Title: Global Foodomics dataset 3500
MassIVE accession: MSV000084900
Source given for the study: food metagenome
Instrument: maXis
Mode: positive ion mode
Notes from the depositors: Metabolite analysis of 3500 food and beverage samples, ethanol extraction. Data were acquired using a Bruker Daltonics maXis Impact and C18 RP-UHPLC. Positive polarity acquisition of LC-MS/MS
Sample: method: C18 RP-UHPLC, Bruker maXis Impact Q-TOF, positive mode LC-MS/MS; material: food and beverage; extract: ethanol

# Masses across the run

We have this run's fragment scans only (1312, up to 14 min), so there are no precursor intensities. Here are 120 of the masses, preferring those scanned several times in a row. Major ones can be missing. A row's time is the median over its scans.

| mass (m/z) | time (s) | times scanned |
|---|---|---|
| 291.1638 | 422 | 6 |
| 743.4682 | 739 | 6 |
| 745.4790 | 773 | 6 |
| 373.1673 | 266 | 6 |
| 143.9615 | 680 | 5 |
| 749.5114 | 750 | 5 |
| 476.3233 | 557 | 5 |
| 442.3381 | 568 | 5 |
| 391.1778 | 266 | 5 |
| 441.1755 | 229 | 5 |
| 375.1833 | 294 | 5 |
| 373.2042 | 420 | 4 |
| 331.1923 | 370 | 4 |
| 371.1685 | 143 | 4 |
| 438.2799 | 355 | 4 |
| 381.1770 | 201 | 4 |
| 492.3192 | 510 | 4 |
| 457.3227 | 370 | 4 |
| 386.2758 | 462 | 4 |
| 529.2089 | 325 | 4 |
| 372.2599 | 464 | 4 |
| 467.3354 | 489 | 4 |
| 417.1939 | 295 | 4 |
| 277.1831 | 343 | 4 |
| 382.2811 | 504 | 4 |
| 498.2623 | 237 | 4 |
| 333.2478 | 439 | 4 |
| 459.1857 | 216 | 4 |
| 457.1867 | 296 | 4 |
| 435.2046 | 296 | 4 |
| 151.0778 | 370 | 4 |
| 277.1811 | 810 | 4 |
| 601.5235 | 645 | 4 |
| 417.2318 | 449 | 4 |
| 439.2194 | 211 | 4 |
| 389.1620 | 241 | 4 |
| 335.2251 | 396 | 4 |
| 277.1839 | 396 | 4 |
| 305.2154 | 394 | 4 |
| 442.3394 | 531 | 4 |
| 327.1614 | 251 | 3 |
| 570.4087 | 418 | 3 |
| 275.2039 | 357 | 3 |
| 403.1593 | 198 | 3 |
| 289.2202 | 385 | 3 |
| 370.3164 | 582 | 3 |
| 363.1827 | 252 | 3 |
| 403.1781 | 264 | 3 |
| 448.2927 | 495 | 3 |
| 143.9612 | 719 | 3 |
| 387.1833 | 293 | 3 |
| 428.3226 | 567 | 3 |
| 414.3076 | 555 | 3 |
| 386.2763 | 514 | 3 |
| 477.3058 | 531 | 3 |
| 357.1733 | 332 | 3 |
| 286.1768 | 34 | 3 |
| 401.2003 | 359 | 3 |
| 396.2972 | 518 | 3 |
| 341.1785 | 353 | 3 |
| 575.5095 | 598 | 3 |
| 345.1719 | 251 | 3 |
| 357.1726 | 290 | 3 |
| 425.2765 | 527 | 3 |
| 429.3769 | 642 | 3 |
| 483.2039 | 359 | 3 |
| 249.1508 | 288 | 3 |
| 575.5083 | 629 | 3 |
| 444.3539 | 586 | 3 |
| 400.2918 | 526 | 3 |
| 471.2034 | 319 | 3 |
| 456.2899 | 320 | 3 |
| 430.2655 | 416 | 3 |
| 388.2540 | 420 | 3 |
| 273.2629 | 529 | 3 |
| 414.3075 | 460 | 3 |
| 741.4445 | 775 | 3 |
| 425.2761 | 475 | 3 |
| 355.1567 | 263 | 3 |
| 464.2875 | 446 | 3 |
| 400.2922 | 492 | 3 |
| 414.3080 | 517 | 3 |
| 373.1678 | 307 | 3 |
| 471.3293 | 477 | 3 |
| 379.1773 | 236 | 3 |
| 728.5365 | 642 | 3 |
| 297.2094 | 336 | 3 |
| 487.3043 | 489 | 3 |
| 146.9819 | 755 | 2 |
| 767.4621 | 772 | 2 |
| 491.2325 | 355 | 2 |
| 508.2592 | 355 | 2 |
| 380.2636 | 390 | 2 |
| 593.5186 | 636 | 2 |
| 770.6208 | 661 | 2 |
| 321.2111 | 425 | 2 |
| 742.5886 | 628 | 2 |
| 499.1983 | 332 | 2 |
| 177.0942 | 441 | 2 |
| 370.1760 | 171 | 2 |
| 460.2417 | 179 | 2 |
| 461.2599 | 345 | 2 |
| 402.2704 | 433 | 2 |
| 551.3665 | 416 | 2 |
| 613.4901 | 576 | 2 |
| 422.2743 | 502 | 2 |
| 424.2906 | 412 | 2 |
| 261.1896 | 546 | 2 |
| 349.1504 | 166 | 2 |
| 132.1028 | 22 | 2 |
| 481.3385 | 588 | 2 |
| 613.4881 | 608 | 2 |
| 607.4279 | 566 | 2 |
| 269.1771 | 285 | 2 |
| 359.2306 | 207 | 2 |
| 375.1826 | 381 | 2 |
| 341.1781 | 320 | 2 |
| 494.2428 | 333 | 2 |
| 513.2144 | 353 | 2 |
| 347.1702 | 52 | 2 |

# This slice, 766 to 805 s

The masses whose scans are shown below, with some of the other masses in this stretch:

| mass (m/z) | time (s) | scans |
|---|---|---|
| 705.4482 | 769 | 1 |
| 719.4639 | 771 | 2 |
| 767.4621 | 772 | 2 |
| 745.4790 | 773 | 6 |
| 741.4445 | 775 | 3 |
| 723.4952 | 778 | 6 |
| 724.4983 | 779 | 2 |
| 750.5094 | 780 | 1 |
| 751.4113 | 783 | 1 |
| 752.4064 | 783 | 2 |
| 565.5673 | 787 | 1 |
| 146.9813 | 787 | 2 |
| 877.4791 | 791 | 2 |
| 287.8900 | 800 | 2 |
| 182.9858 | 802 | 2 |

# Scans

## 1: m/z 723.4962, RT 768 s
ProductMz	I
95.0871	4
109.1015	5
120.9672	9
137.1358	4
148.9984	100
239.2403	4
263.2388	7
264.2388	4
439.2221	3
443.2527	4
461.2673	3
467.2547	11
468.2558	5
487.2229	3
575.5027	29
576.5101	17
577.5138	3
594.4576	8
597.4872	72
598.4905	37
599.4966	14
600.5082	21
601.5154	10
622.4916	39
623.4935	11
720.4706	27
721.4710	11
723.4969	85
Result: Tentatively CCCCCC=CCC=CCCCCCCCC(=O)OCC(COP(=O)(O)OCC)OC(=O)CCCCCCCCCCCCCCC or a related isomer (C39H73O8P, [M+Na]+). Confidence 0.52. Likely class: Glycerophospholipids.
Peak assignments:
95.0871 = C7H11+
109.1015 = C8H13+
148.9984 = C2H7NaO4P+
263.2388 = C18H31O+
467.2547 = C23H41NaO6P+
723.4969 = precursor

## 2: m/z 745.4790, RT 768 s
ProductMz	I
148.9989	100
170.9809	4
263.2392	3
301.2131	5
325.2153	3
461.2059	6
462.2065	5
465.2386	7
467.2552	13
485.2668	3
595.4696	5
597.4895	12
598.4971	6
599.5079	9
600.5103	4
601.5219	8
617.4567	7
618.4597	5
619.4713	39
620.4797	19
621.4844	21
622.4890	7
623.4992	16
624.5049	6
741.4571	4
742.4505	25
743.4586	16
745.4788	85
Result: Ion C41H71NaO8P+, likely [M+Na]+ of C41H71O8P; structure open. Confidence 0.89. Likely class: Glycerophospholipids. A better scan would help confirm this.
Peak assignments:
148.9989 = C2H7NaO4P+
465.2386 = C23H39NaO6P+
467.2552 = C23H41NaO6P+
745.4788 = precursor

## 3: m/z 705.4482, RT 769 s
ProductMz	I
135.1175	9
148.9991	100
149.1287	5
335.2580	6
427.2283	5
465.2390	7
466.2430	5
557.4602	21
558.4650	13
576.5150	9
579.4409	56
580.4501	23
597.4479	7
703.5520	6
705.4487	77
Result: Ion C38H67NaO8P+, likely [M+Na]+ of C38H67O8P; structure open. Confidence 0.77.
Peak assignments:
135.1175 = C10H15+
148.9991 = C2H7NaO4P+
335.2580 = C19H36NaO3+
427.2283 = C22H36O6P+
465.2390 = C23H39NaO6P+
597.4479 = C36H63NaO3P+
705.4487 = precursor
Structure candidates for C38H67O8P [M+Na]+, most likely first:
CCCC=CCC=CCCCCCCCC(=O)OCC(COP(=O)(O)OCC)OC(=O)CCCCCCCC=CCC=CCCCC, p=0.16
CCC=CCC=CCC=CCC=CCCCCC(=O)OC(COC(=O)CCCCCCCCCCCCCC)COP(=O)(O)OCC, p=0.12
CCC=CCC=CCC=CCC=CCCCCCCC(=O)OC(COC(=O)CCCCCCCCCCCC)COP(=O)(O)OCC, p=0.12
CCC=CCC=CCC=CCC=CCCC(=O)OC(COC(=O)CCCCCCCCCCCCCCCC)COP(=O)(O)OCC, p=0.10
CCC=CCC=CCC=CCCCCCCCC(=O)OC(COC(=O)CCCCCCCC=CCCCCC)COP(=O)(O)OCC, p=0.06
none of these, p=0.44

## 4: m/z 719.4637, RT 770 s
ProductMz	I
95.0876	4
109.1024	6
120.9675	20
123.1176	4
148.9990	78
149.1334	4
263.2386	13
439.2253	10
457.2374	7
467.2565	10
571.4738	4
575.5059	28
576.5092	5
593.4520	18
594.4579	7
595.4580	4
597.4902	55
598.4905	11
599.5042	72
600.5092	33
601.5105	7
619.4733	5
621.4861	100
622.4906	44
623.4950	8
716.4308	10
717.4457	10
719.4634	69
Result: Best ion formula, uncertain: C39H69NaO8P+. Confidence 0.80.
Peak assignments:
109.1024 = C8H13+
148.9990 = C2H7NaO4P+
149.1334 = C11H17+
263.2386 = C18H31O+
597.4902 = C37H66NaO4+
599.5042 = C37H68NaO4+
719.4634 = precursor

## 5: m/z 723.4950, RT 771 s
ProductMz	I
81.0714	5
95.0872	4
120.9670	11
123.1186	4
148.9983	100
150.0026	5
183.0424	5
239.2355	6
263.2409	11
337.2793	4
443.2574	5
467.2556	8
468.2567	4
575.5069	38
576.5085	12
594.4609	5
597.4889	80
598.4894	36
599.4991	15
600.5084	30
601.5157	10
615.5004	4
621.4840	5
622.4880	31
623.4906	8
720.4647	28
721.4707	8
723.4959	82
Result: Tentatively CCCCCC=CCC=CCCCCCCCC(=O)OCC(COP(=O)(O)OCC)OC(=O)CCCCCCCCCCCCCCC or a related isomer (C39H73O8P, [M+Na]+). Confidence 0.52. Likely class: Glycerophospholipids.
Peak assignments:
81.0714 = C6H9+
95.0872 = C7H11+
123.1186 = C9H15+
148.9983 = C2H7NaO4P+
467.2556 = C23H41NaO6P+
723.4959 = precursor

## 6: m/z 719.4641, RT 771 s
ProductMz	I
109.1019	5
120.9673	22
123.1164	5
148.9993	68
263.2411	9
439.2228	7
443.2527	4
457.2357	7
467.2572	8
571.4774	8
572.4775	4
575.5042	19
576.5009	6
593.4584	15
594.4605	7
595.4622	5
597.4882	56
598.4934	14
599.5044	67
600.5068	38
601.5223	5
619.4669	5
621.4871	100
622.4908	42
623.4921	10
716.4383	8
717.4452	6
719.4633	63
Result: Ion C39H69NaO8P+, likely [M+Na]+ of C39H69O8P; structure open. Confidence 0.75.
Peak assignments:
109.1019 = C8H13+
148.9993 = C2H7NaO4P+
439.2228 = C21H37NaO6P+
597.4882 = C37H66NaO4+
599.5044 = C37H68NaO4+
621.4871 = C39H66NaO4+ (loss of H3PO4)
719.4633 = precursor

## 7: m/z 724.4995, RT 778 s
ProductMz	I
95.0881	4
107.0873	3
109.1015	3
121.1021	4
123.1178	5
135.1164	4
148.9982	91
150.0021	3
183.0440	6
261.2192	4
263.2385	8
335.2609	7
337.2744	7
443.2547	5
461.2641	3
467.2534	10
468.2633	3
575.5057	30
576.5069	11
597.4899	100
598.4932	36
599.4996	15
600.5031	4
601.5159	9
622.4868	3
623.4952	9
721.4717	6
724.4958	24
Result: Best ion formula, uncertain: C40H70NO10+. The call may need more than this one scan.

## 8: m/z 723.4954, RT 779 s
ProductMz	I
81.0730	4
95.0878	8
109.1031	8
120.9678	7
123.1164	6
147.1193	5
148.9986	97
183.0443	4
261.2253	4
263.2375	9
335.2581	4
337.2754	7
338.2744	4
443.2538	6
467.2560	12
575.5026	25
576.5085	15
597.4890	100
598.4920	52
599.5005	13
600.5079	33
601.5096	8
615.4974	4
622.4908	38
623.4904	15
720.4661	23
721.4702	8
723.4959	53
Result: Tentatively CCCCCC=CCC=CCCCCCCCC(=O)OCC(COP(=O)(O)OCC)OC(=O)CCCCCCCCCCCCCCC or a related isomer (C39H73O8P, [M+Na]+). Confidence 0.52. Likely class: Glycerophospholipids.
Peak assignments:
148.9986 = C2H7NaO4P+
335.2581 = C19H36NaO3+
467.2560 = C23H41NaO6P+
615.4974 = C37H68NaO5+
723.4959 = precursor

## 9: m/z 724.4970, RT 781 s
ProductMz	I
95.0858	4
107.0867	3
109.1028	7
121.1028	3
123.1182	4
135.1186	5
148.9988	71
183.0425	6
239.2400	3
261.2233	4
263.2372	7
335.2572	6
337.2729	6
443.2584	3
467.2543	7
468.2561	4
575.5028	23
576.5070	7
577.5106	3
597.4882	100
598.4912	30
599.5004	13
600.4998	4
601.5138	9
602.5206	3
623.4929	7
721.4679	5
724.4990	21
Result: Low-mass fragments fit 135.1186 C10H15+, 109.1028 C8H13+.

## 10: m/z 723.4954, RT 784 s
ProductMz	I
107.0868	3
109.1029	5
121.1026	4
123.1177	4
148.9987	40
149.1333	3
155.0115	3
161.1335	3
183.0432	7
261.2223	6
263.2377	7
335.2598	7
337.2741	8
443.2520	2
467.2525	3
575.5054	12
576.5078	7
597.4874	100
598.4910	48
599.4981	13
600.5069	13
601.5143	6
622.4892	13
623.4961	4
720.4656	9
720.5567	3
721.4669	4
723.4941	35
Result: Ion C41H72O8P+, likely [M+H]+ of C41H71O8P; structure open.

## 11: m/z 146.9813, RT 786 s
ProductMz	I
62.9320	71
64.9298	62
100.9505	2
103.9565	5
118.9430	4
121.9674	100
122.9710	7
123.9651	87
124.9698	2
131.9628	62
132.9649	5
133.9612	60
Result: Likely inorganic or metal-containing ion. Confidence 0.80.

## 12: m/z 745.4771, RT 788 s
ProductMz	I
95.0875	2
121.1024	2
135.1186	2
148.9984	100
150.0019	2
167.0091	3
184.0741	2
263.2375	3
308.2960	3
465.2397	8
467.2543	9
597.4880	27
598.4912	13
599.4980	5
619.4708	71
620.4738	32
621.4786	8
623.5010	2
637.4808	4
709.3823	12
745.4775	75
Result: Formula candidates: C38H70N2O10P+, score 0.09.

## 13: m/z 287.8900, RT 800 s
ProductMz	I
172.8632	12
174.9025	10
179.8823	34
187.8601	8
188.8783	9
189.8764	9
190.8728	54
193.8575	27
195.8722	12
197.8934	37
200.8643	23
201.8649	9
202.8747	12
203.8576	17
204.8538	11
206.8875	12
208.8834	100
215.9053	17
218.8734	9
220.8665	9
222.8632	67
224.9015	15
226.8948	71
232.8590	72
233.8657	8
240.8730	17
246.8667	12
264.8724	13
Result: Likely inorganic or metal-containing ion. Confidence 0.80.

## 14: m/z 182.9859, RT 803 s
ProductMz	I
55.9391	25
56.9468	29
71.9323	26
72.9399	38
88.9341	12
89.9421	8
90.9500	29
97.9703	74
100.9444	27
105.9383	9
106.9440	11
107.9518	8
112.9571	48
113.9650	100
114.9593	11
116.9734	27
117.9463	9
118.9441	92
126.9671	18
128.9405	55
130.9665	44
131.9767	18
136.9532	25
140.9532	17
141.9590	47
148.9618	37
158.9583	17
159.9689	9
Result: Likely inorganic or metal-containing ion. Confidence 0.80.

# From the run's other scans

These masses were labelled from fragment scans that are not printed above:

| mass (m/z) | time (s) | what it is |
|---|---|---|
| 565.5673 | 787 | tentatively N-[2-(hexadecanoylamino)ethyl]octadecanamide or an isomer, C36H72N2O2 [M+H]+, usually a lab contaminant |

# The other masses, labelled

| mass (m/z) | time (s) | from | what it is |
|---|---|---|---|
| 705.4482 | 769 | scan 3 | probably C38H67O8P [M+Na]+ |
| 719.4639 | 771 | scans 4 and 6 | probably C39H69O8P [M+Na]+ |
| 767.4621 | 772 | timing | probably [M+2Na-H]+ of the molecule that gives 745.4790 (C41H71O8P) |
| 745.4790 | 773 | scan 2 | probably C41H71O8P [M+Na]+ |
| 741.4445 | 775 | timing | probably [M+2Na-H]+ of the molecule that gives 719.4639 (C39H69O8P) |
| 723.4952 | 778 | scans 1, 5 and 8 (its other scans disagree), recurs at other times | tentatively CCCCCC=CCC=CCCCCCCCC(=O)OCC(COP(=O)(O)OCC)OC(=O)CCCCCCCCCCCCCCC or an isomer, C39H73O8P [M+Na]+ (perhaps background, or a peak's tail) |
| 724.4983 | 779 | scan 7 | tentatively C40H70NO10+ |
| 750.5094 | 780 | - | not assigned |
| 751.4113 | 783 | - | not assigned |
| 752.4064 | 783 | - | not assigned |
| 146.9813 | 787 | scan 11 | probably an inorganic or metal-containing ion |
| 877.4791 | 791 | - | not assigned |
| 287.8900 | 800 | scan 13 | probably an inorganic or metal-containing ion |
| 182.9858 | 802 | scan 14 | probably an inorganic or metal-containing ion |

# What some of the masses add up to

- At 771 s, 2 masses probably come from one molecule, C39H69O8P: 719.4639 [M+Na]+ and 741.4445 [M+2Na-H]+.
- At 773 s, 2 masses probably come from one molecule, C41H71O8P: 745.4790 [M+Na]+ and 767.4621 [M+2Na-H]+.